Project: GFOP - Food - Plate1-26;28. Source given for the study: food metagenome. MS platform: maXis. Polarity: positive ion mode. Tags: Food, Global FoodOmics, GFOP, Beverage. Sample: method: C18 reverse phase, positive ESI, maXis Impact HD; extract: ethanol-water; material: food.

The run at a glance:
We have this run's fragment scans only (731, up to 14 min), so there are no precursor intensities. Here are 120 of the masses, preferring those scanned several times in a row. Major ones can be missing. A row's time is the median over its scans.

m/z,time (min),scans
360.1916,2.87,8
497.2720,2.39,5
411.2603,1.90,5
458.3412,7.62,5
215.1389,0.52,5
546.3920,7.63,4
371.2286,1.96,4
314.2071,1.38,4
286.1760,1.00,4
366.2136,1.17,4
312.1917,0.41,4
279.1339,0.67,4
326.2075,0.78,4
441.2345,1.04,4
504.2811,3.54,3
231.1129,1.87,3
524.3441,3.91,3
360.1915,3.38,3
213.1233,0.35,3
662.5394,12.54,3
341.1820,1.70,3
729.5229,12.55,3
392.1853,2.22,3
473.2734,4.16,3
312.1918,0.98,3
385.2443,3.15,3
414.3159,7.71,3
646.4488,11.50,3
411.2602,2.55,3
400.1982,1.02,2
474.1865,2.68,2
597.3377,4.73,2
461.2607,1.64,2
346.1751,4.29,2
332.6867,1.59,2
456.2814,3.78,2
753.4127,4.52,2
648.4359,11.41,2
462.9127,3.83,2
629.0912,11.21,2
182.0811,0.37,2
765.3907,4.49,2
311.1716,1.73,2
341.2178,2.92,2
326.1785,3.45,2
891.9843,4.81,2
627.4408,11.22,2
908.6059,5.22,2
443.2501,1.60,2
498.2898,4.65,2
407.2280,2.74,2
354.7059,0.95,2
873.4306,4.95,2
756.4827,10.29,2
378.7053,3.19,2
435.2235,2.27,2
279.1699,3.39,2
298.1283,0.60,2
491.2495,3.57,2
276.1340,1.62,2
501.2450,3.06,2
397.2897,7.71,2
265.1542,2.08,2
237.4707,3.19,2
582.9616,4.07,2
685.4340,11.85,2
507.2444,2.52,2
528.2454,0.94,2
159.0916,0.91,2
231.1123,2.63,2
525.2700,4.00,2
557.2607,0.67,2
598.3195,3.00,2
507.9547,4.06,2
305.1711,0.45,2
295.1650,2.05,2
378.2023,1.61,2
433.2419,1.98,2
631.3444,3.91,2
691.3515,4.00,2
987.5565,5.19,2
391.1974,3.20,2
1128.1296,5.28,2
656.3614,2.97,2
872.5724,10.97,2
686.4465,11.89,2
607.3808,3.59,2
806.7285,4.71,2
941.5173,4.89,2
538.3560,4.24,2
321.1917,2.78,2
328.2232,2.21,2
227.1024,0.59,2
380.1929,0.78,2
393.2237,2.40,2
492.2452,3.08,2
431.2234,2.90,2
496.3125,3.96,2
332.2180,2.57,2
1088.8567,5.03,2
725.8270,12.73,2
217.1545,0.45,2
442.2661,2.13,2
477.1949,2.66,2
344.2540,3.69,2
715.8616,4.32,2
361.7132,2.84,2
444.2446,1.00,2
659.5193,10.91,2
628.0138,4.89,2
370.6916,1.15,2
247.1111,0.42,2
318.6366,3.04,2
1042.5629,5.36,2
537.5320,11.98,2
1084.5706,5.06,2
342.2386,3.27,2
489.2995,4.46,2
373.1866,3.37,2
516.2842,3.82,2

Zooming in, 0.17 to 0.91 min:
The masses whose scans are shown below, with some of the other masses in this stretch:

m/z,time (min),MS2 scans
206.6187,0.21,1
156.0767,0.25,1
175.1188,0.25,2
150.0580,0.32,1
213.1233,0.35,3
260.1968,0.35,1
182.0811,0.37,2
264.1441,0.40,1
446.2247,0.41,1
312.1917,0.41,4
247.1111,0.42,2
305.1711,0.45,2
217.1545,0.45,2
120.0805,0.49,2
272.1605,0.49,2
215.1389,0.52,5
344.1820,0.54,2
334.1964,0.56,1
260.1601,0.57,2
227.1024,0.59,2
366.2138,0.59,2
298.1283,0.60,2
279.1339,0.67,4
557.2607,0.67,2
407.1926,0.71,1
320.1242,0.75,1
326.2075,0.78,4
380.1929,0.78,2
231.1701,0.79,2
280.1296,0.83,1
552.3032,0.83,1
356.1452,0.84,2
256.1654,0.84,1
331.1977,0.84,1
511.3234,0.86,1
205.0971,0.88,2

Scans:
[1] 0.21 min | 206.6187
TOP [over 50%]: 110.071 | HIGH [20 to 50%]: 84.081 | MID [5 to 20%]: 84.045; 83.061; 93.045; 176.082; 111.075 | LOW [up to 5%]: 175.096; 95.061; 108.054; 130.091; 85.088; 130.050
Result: Unknown.

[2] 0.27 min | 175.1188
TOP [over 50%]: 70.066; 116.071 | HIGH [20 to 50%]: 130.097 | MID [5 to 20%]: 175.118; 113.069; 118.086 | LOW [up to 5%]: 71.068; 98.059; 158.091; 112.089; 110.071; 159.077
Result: Likely Arginine, NC(N)=NCCCC(N)C(=O)O (C6H14N4O2, [M+H]+). (p = 0.84). Class: Carboxylic acids and derivatives.
Annotated peaks:
175.118 C6H15N4O2+ precursor
130.097 C5H12N3O+ loss of CH3NO
118.086 C5H12NO2+ loss of CH3N3
116.071 C5H10NO2+ loss of CH5N3
98.059 C5H8NO+ loss of CH7N3O
70.066 C4H8N+
Chance of each structure for C6H14N4O2 [M+H]+:
Arginine, NC(N)=NCCCC(N)C(=O)O: 84%
none of these: 16%

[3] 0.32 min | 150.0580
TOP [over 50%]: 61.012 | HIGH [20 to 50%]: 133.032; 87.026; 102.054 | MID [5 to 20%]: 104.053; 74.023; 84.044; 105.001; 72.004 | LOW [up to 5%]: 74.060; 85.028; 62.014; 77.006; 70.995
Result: Methionine, CSCCC(N)C(=O)O; C5H11NO2S, [M+H]+. No standard was run. (p = 0.96). Class: Carboxylic acids and derivatives.
Annotated peaks:
133.032 C5H9O2S+ loss of NH3
105.001 C3H5O2S+ loss of C2H7N
104.053 C4H10NS+ loss of CH2O2
102.054 C4H8NO2+ loss of CH4S
87.026 C4H7S+ loss of CH5NO2
85.028 C4H5O2+
84.044 C4H6NO+
74.060 C3H8NO+ loss of C2H4OS
74.023 C2H4NO2+ loss of C3H8S
Chance of each structure for C5H11NO2S [M+H]+:
Methionine, CSCCC(N)C(=O)O: 96%
none of these: 4%

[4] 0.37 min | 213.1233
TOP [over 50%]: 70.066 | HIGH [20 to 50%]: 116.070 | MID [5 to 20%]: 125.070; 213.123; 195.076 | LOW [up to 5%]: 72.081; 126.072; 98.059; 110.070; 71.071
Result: Likely Pro-Pro, O=C(O)C1CCCN1C(=O)C1CCCN1 or a close isomer (C10H16N2O3, [M+H]+). (p = 0.72). Class: Carboxylic acids and derivatives.
Annotated peaks:
213.123 C10H17N2O3+ precursor
125.070 C6H9N2O+ loss of C4H8O2
116.070 C5H10NO2+ loss of C5H7NO
72.081 C4H10N+
70.066 C4H8N+

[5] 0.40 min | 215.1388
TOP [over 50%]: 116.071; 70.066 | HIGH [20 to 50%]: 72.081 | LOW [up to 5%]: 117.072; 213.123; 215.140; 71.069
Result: Likely Valylproline, CC(C)C(N)C(=O)N1CCCC1C(=O)O or a close isomer (C10H18N2O3, [M+H]+). (p = 0.76). Class: Carboxylic acids and derivatives.
Annotated peaks:
215.140 C10H19N2O3+ precursor
116.071 C5H10NO2+ loss of C5H9NO
72.081 C4H10N+
70.066 C4H8N+

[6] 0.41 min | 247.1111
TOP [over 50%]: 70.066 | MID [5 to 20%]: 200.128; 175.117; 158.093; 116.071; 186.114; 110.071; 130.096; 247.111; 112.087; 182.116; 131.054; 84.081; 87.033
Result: [M+H]+ of C10H18N2O3S; a weak lead is Prolyl-Methionine, CSCCC(NC(=O)C1CCCN1)C(=O)O or something close to it. (p = 0.58). Class: Carboxylic acids and derivatives. A better scan would help confirm this.
Annotated peaks:
247.111 C10H19N2O3S+ precursor
200.128 C10H18NO3+ loss of HNS
116.071 C5H10NO2+
84.081 C5H10N+
70.066 C4H8N+

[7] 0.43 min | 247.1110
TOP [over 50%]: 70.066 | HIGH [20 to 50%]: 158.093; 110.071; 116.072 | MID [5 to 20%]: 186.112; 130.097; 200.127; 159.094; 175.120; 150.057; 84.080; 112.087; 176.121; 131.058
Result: [M+H]+ of C10H18N2O3S; a weak lead is Prolyl-Methionine, CSCCC(NC(=O)C1CCCN1)C(=O)O or something close to it. (p = 0.61). Class: Carboxylic acids and derivatives. A better scan would help confirm this.
Annotated peaks:
200.127 C10H18NO3+ loss of HNS
186.112 C9H16NO3+ loss of CH3NS
84.080 C5H10N+
70.066 C4H8N+

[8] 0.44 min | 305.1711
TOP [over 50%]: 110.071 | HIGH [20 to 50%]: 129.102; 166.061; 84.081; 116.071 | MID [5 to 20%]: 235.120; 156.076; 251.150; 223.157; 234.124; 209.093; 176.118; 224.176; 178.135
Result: Best ion formula, uncertain: C13H25N2O6+. Another ion of the same compound would help confirm this.

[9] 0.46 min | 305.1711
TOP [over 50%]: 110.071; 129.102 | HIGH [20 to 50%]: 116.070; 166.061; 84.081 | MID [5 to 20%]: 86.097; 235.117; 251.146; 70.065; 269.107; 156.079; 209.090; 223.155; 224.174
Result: Best ion formula, uncertain: C13H25N2O6+. Another ion of the same compound would help confirm this. (p = 0.74).
Annotated peaks:
235.117 C10H19O6+ loss of C3H6N2
129.102 C6H13N2O+
116.070 C5H10NO2+
86.097 C5H12N+
84.081 C5H10N+
70.065 C4H8N+

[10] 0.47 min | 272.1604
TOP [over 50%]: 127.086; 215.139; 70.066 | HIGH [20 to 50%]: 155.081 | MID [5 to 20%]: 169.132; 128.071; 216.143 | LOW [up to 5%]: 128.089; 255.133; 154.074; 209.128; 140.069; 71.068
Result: [M+H]+ of C12H21N3O4; a weak lead is Gly-Pro-Val, CC(C)C(NC(=O)C1CCCN1C(=O)CN)C(=O)O or something close to it. (p = 0.66). Class: Polypeptides.
Annotated peaks:
255.133 C12H19N2O4+ loss of NH3
215.139 C10H19N2O3+ loss of C2H3NO
155.081 C7H11N2O2+
128.071 C6H10NO2+
127.086 C6H11N2O+
70.066 C4H8N+

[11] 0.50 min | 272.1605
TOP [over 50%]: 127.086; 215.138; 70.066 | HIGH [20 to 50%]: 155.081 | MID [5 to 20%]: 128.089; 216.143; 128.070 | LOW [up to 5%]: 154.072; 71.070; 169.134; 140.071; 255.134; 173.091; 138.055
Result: [M+H]+ of C12H21N3O4; a weak lead is Gly-Pro-Val, CC(C)C(NC(=O)C1CCCN1C(=O)CN)C(=O)O or something close to it. (p = 0.66). Class: Polypeptides.
Annotated peaks:
215.138 C10H19N2O3+ loss of C2H3NO
169.134 C9H17N2O+
155.081 C7H11N2O2+
128.070 C6H10NO2+
127.086 C6H11N2O+
70.066 C4H8N+

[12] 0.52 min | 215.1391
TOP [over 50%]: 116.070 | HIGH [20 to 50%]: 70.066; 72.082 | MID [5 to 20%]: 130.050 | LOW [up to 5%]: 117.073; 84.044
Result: Likely Valylproline, CC(C)C(N)C(=O)N1CCCC1C(=O)O or a close isomer (C10H18N2O3, [M+H]+). (p = 0.76). Class: Carboxylic acids and derivatives.
Annotated peaks:
130.050 C5H8NO3+ loss of C5H11N
116.070 C5H10NO2+ loss of C5H9NO
70.066 C4H8N+

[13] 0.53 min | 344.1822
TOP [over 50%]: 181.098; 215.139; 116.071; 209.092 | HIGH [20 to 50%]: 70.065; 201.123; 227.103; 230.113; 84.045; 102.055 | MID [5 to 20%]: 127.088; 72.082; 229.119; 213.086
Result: [M+H]+ of C15H25N3O6; a weak lead is Glu-Pro-Val, CC(C)C(NC(=O)C1CCCN1C(=O)C(N)CCC(=O)O)C(=O)O or something close to it. (p = 0.53).
Annotated peaks:
230.113 C9H16N3O4+
227.103 C10H15N2O4+
215.139 C10H19N2O3+
209.092 C10H13N2O3+
201.123 C9H17N2O3+
181.098 C9H13N2O2+
116.071 C5H10NO2+
102.055 C4H8NO2+
84.045 C4H6NO+
72.082 C4H10N+
70.065 C4H8N+

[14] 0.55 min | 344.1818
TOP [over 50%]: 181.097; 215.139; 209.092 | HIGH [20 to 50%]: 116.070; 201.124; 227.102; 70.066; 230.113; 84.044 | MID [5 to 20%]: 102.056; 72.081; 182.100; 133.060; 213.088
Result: [M+H]+ of C15H25N3O6; a weak lead is Glu-Pro-Val, CC(C)C(NC(=O)C1CCCN1C(=O)C(N)CCC(=O)O)C(=O)O or something close to it. (p = 0.53).
Annotated peaks:
230.113 C9H16N3O4+
227.102 C10H15N2O4+
215.139 C10H19N2O3+
209.092 C10H13N2O3+
181.097 C9H13N2O2+
133.060 C4H9N2O3+
116.070 C5H10NO2+
84.044 C4H6NO+
72.081 C4H10N+
70.066 C4H8N+

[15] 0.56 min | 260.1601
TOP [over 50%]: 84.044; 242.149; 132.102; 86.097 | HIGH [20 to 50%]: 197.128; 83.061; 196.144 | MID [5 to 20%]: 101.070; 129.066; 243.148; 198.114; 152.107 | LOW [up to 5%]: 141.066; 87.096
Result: [M+H]+ of C11H21N3O4; a weak lead is Gln-Leu, CC(C)CC(NC(=O)C(N)CCC(N)=O)C(=O)O or something close to it. (p = 0.55). Class: Carboxylic acids and derivatives.
Annotated peaks:
242.149 C11H20N3O3+ loss of H2O
197.128 C10H17N2O2+ loss of CH5NO2
196.144 C10H18N3O+ loss of CH2O2 + H2O
152.107 C9H14NO+
141.066 C6H9N2O2+
132.102 C6H14NO2+
129.066 C5H9N2O2+
101.070 C4H9N2O+
86.097 C5H12N+
84.044 C4H6NO+
83.061 C4H7N2+

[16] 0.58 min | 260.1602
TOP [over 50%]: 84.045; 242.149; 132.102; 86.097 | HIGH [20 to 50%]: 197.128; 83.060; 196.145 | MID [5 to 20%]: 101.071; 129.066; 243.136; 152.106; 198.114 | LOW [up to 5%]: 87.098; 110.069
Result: [M+H]+ of C11H21N3O4; a weak lead is Gln-Leu, CC(C)CC(NC(=O)C(N)CCC(N)=O)C(=O)O or something close to it. (p = 0.55). Class: Carboxylic acids and derivatives.
Annotated peaks:
242.149 C11H20N3O3+ loss of H2O
197.128 C10H17N2O2+ loss of CH5NO2
196.145 C10H18N3O+ loss of CH2O2 + H2O
152.106 C9H14NO+
132.102 C6H14NO2+
129.066 C5H9N2O2+
101.071 C4H9N2O+
86.097 C5H12N+
84.045 C4H6NO+
83.060 C4H7N2+

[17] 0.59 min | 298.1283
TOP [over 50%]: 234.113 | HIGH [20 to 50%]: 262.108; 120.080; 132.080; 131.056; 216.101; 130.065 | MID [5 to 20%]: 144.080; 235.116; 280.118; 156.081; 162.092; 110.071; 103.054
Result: Likely formula C14H19NO6 ([M+H]+, ion C14H20NO6+).

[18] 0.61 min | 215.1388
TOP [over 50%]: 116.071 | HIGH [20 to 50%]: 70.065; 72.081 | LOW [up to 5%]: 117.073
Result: Likely Valylproline, CC(C)C(N)C(=O)N1CCCC1C(=O)O or a close isomer (C10H18N2O3, [M+H]+). (p = 0.77). Class: Carboxylic acids and derivatives.
Annotated peaks:
116.071 C5H10NO2+ loss of C5H9NO
72.081 C4H10N+
70.065 C4H8N+

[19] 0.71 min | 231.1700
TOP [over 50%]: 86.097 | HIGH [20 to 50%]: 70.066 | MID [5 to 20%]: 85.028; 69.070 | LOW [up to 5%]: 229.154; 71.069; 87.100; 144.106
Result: [M+H]+ of C11H22N2O3; a weak lead is ValylIsoleucine, CCC(C)C(NC(=O)C(N)C(C)C)C(=O)O or something close to it. (p = 0.61). Class: Carboxylic acids and derivatives.
Annotated peaks:
86.097 C5H12N+
85.028 C4H5O2+
70.066 C4H8N+
69.070 C5H9+

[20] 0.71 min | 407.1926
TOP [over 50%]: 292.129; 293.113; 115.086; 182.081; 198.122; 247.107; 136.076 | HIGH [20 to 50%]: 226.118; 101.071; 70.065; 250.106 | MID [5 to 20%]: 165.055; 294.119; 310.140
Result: Likely Pro-Gln-Tyr, NC(=O)CCC(NC(=O)C1CCCN1)C(=O)NC(Cc1ccc(O)cc1)C(=O)O or a close isomer (C19H26N4O6, [M+H]+). (p = 0.78). Class: Polypeptides.
Annotated peaks:
310.140 C14H20N3O5+ loss of C5H7NO
293.113 C14H17N2O5+
292.129 C14H18N3O4+
247.107 C13H15N2O3+
226.118 C10H16N3O3+
182.081 C9H12NO3+
165.055 C9H9O3+
136.076 C8H10NO+
115.086 C5H11N2O+
101.071 C4H9N2O+
70.065 C4H8N+

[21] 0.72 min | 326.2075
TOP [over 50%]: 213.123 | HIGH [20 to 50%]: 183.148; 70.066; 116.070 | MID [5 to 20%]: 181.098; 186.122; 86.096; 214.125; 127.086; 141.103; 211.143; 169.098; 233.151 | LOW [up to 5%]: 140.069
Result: [M+H]+ of C16H27N3O4; a weak lead is Ile-Pro-Pro, CCC(C)C(N)C(=O)N1CCCC1C(=O)N1CCCC1C(=O)O or something close to it. (p = 0.52). Class: Polypeptides.
Annotated peaks:
213.123 C10H17N2O3+
211.143 C11H19N2O2+
183.148 C10H19N2O+
181.098 C9H13N2O2+
169.098 C8H13N2O2+
141.103 C7H13N2O+
127.086 C6H11N2O+
116.070 C5H10NO2+
86.096 C5H12N+
70.066 C4H8N+
Chance of each structure for C16H27N3O4 [M+H]+:
Ile-Pro-Pro, CCC(C)C(N)C(=O)N1CCCC1C(=O)N1CCCC1C(=O)O: 34%
Leu-Pro-Pro, CC(C)CC(N)C(=O)N1CCCC1C(=O)N1CCCC1C(=O)O: 30%
none of these: 36%

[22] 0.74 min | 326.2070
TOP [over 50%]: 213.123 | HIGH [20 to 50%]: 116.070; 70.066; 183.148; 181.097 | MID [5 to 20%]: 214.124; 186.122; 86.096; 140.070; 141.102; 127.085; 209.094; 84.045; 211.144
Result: [M+H]+ of C16H27N3O4; a weak lead is Ile-Pro-Pro, CCC(C)C(N)C(=O)N1CCCC1C(=O)N1CCCC1C(=O)O or something close to it. (p = 0.52). Class: Polypeptides.
Annotated peaks:
213.123 C10H17N2O3+
211.144 C11H19N2O2+
183.148 C10H19N2O+
181.097 C9H13N2O2+
141.102 C7H13N2O+
140.070 C7H10NO2+
116.070 C5H10NO2+
86.096 C5H12N+
84.045 C4H6NO+
70.066 C4H8N+
Chance of each structure for C16H27N3O4 [M+H]+:
Ile-Pro-Pro, CCC(C)C(N)C(=O)N1CCCC1C(=O)N1CCCC1C(=O)O: 34%
Leu-Pro-Pro, CC(C)CC(N)C(=O)N1CCCC1C(=O)N1CCCC1C(=O)O: 30%
none of these: 36%

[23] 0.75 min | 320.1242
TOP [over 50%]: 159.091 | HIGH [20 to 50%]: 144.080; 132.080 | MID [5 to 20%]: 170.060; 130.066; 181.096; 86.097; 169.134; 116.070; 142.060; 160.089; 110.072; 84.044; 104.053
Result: Likely Tryptophyl-Aspartate, NC(Cc1c[nH]c2ccccc12)C(=O)NC(CC(=O)O)C(=O)O or a close isomer (C15H17N3O5, [M+H]+). (p = 0.73). Class: Carboxylic acids and derivatives.
Annotated peaks:
181.096 C9H13N2O2+
170.060 C11H8NO+
159.091 C10H11N2+
144.080 C10H10N+
142.060 C5H8N3O2+
132.080 C9H10N+
116.070 C5H10NO2+
110.072 C5H8N3+
86.097 C5H12N+
84.044 C4H6NO+

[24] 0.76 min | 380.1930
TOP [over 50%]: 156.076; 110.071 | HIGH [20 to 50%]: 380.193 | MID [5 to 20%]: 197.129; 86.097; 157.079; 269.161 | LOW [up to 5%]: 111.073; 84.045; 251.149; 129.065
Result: Best ion formula, uncertain: C17H26N5O5+. (p = 0.84).
Annotated peaks:
380.193 C17H26N5O5+ precursor
269.161 C12H21N4O3+
197.129 C10H17N2O2+
156.076 C6H10N3O2+
110.071 C5H8N3+
86.097 C5H12N+

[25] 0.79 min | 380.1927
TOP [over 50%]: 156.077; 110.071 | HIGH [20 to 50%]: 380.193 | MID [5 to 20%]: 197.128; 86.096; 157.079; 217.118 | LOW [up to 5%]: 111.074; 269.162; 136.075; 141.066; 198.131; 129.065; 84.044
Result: Best ion formula, uncertain: C17H26N5O5+. (p = 0.84).
Annotated peaks:
380.193 C17H26N5O5+ precursor
217.118 C9H17N2O4+
197.128 C10H17N2O2+
156.077 C6H10N3O2+
110.071 C5H8N3+
86.096 C5H12N+

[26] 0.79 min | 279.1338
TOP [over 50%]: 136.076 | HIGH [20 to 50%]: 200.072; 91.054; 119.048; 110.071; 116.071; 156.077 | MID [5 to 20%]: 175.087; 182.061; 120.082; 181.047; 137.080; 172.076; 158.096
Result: [M+H]+ of C14H18N2O4; a weak lead is tyrosyl-proline, NC(Cc1ccc(O)cc1)C(=O)N1CCCC1C(=O)O or something close to it. (p = 0.62). Class: Carboxylic acids and derivatives. A better scan would help confirm this.
Annotated peaks:
175.087 C10H11N2O+
172.076 C11H10NO+
158.096 C11H12N+
136.076 C8H10NO+
120.082 C8H10N+
119.048 C8H7O+
116.071 C5H10NO2+
91.054 C7H7+

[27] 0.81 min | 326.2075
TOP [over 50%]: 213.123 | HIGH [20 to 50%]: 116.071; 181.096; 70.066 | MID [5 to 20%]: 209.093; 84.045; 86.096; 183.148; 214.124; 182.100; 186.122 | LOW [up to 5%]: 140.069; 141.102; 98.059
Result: [M+H]+ of C16H27N3O4; a weak lead is Ile-Pro-Pro, CCC(C)C(N)C(=O)N1CCCC1C(=O)N1CCCC1C(=O)O or something close to it. (p = 0.52). Class: Polypeptides.
Annotated peaks:
213.123 C10H17N2O3+
209.093 C10H13N2O3+
183.148 C10H19N2O+
181.096 C9H13N2O2+
141.102 C7H13N2O+
116.071 C5H10NO2+
98.059 C5H8NO+
86.096 C5H12N+
84.045 C4H6NO+
70.066 C4H8N+
Chance of each structure for C16H27N3O4 [M+H]+:
Ile-Pro-Pro, CCC(C)C(N)C(=O)N1CCCC1C(=O)N1CCCC1C(=O)O: 34%
Leu-Pro-Pro, CC(C)CC(N)C(=O)N1CCCC1C(=O)N1CCCC1C(=O)O: 30%
none of these: 36%

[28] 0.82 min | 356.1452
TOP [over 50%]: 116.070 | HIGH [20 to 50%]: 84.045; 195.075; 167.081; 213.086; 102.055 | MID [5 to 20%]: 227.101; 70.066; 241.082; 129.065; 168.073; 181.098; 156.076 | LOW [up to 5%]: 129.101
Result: Likely formula C15H21N3O7 ([M+H]+, ion C15H22N3O7+). (p = 0.70).
Annotated peaks:
241.082 C10H13N2O5+
213.086 C9H13N2O4+
195.075 C9H11N2O3+
181.098 C9H13N2O2+
167.081 C8H11N2O2+
156.076 C6H10N3O2+
129.065 C5H9N2O2+
116.070 C5H10NO2+
102.055 C4H8NO2+
84.045 C4H6NO+
70.066 C4H8N+
Chance of each structure:
Glu-Glu-Pro, NC(CCC(=O)O)C(=O)NC(CCC(=O)O)C(=O)N1CCCC1C(=O)O as [M+H-H2O]+: 18%
O=C(O)CCC(NC(=O)C1CCC(=O)N1)C(=O)N1CCCC1C(=O)O as [M+H]+ (in silico): 13%
none of these: 69%

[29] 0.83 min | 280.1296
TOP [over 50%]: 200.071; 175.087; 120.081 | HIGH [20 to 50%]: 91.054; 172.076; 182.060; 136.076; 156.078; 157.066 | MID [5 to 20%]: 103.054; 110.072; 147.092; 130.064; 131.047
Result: Likely asparaginyl-phenylalanine, NC(=O)CC(N)C(=O)NC(Cc1ccccc1)C(=O)O or a close isomer (C13H17N3O4, [M+H]+). (p = 0.78). Class: Carboxylic acids and derivatives.
Annotated peaks:
200.071 C12H10NO2+
182.060 C12H8NO+
175.087 C10H11N2O+
172.076 C11H10NO+
147.092 C9H11N2+
136.076 C8H10NO+
131.047 C7H5N3+•
120.081 C8H10N+
110.072 C5H8N3+
103.054 C8H7+
91.054 C7H7+

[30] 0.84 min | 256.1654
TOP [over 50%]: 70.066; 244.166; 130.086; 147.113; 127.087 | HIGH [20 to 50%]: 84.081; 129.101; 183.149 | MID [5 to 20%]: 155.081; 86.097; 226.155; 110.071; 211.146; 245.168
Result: Best ion formula, uncertain: C12H22N3O3+. The call may need more than this one scan. (p = 0.79).
Annotated peaks:
226.155 C11H20N3O2+ loss of CH2O
183.149 C10H19N2O+ loss of C2H3NO2
155.081 C7H11N2O2+
147.113 C6H15N2O2+
130.086 C6H12NO2+
127.087 C6H11N2O+
110.071 C5H8N3+
86.097 C5H12N+
84.081 C5H10N+
70.066 C4H8N+

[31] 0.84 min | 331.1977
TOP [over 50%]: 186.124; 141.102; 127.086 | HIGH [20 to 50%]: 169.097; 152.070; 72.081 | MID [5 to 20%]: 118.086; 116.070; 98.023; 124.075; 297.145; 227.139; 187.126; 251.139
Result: [M+H]+ of C14H26N4O5; a weak lead is Asn-Val-Val, CC(C)C(NC(=O)C(NC(=O)C(N)CC(N)=O)C(C)C)C(=O)O or something close to it. (p = 0.62).
Annotated peaks:
251.139 C13H19N2O3+
227.139 C11H19N2O3+
186.124 C8H16N3O2+
169.097 C8H13N2O2+
152.070 C8H10NO2+
141.102 C7H13N2O+
127.086 C6H11N2O+
124.075 C7H10NO+
118.086 C5H12NO2+
116.070 C5H10NO2+
98.023 C4H4NO2+
72.081 C4H10N+

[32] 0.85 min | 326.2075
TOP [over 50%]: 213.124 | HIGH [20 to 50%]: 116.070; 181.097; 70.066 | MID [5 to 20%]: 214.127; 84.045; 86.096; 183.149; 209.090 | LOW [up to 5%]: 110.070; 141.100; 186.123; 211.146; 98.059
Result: [M+H]+ of C16H27N3O4; a weak lead is Ile-Pro-Pro, CCC(C)C(N)C(=O)N1CCCC1C(=O)N1CCCC1C(=O)O or something close to it. (p = 0.52). Class: Polypeptides.
Annotated peaks:
213.124 C10H17N2O3+
186.123 C8H16N3O2+
183.149 C10H19N2O+
181.097 C9H13N2O2+
116.070 C5H10NO2+
86.096 C5H12N+
84.045 C4H6NO+
70.066 C4H8N+
Chance of each structure for C16H27N3O4 [M+H]+:
Ile-Pro-Pro, CCC(C)C(N)C(=O)N1CCCC1C(=O)N1CCCC1C(=O)O: 34%
Leu-Pro-Pro, CC(C)CC(N)C(=O)N1CCCC1C(=O)N1CCCC1C(=O)O: 30%
none of these: 36%

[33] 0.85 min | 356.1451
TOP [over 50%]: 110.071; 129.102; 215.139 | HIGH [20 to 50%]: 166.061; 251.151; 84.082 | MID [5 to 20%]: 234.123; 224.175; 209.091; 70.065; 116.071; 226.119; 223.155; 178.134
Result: The ion is C15H22N3O7+. A better scan would help confirm this. (p = 0.96).
Annotated peaks:
251.151 C14H21NO3+•
234.123 C12H16N3O2+
226.119 C10H16N3O3+
224.175 C12H22N3O+
215.139 C10H19N2O3+
209.091 C10H13N2O3+
178.134 C10H16N3+
166.061 C7H8N3O2+
129.102 C6H13N2O+
116.071 C5H10NO2+
110.071 C5H8N3+
84.082 C5H10N+
70.065 C4H8N+
Chance of each structure:
Glu-Glu-Pro, NC(CCC(=O)O)C(=O)NC(CCC(=O)O)C(=O)N1CCCC1C(=O)O as [M+H-H2O]+: 16%
O=C(O)CCC(NC(=O)C1CCC(=O)N1)C(=O)N1CCCC1C(=O)O as [M+H]+ (in silico): 12%
none of these: 72%

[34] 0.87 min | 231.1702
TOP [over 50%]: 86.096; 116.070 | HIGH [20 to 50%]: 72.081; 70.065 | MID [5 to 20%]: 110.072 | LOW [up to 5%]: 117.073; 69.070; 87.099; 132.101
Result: [M+H]+ of C11H22N2O3; a weak lead is H-Ile-Val-OH, CCC(C)C(N)C(=O)NC(C(=O)O)C(C)C or something close to it. (p = 0.59). Class: Carboxylic acids and derivatives.
Annotated peaks:
116.070 C5H10NO2+
86.096 C5H12N+
72.081 C4H10N+
70.065 C4H8N+
Chance of each structure for C11H22N2O3 [M+H]+:
H-Ile-Val-OH, CCC(C)C(N)C(=O)NC(C(=O)O)C(C)C: 11%
Leucylvaline, CC(C)CC(N)C(=O)NC(C(=O)O)C(C)C: 9%
none of these: 80%

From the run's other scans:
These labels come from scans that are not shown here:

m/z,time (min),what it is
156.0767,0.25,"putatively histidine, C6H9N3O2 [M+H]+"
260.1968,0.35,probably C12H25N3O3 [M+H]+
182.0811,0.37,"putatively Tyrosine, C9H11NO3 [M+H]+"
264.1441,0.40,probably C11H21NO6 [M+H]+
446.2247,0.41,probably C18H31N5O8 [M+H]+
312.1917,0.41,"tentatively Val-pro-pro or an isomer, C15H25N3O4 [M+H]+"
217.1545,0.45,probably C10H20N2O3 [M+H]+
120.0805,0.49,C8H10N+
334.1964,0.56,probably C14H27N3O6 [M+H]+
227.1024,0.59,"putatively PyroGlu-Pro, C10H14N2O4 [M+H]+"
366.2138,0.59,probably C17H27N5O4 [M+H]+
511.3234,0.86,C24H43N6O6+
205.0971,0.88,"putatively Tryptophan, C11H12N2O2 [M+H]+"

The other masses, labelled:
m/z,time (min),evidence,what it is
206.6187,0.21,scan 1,unassigned
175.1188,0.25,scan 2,"likely Arginine, C6H14N4O2 [M+H]+"
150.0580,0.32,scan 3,"Methionine, C5H11NO2S [M+H]+"
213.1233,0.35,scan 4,"likely Pro-Pro or an isomer, C10H16N2O3 [M+H]+"
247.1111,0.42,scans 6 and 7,"tentatively Prolyl-Methionine or an isomer, C10H18N2O3S [M+H]+"
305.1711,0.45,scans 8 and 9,tentatively C13H25N2O6+
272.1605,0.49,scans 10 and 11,"tentatively Gly-Pro-Val or an isomer, C12H21N3O4 [M+H]+"
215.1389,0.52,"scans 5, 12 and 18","likely Valylproline or an isomer, C10H18N2O3 [M+H]+"
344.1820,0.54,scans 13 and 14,"tentatively Glu-Pro-Val or an isomer, C15H25N3O6 [M+H]+"
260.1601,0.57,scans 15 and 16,"tentatively Gln-Leu or an isomer, C11H21N3O4 [M+H]+"
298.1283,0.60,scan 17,probably C14H19NO6 [M+H]+
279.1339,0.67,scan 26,"tentatively tyrosyl-proline or an isomer, C14H18N2O4 [M+H]+"
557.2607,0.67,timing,probably [2M+H]+ of the molecule that gives 279.1339 (tentatively tyrosyl-proline or an isomer)
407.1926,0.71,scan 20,"likely Pro-Gln-Tyr or an isomer, C19H26N4O6 [M+H]+"
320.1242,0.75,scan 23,"likely Tryptophyl-Aspartate or an isomer, C15H17N3O5 [M+H]+"
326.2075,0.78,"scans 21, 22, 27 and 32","tentatively Ile-Pro-Pro or an isomer, C16H27N3O4 [M+H]+"
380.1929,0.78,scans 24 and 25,tentatively C17H26N5O5+
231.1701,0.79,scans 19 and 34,"tentatively ValylIsoleucine or an isomer, C11H22N2O3 [M+H]+"
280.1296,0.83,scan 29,"likely asparaginyl-phenylalanine or an isomer, C13H17N3O4 [M+H]+"
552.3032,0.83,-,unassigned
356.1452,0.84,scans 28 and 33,probably C15H21N3O7 [M+H]+
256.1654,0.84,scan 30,tentatively C12H22N3O3+
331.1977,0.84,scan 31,"tentatively Asn-Val-Val or an isomer, C14H26N4O5 [M+H]+"

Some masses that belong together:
- At 0.67 min, 2 masses probably come from one molecule, tentatively tyrosyl-proline or an isomer (C14H18N2O4): 279.1339 [M+H]+ and 557.2607 [2M+H]+.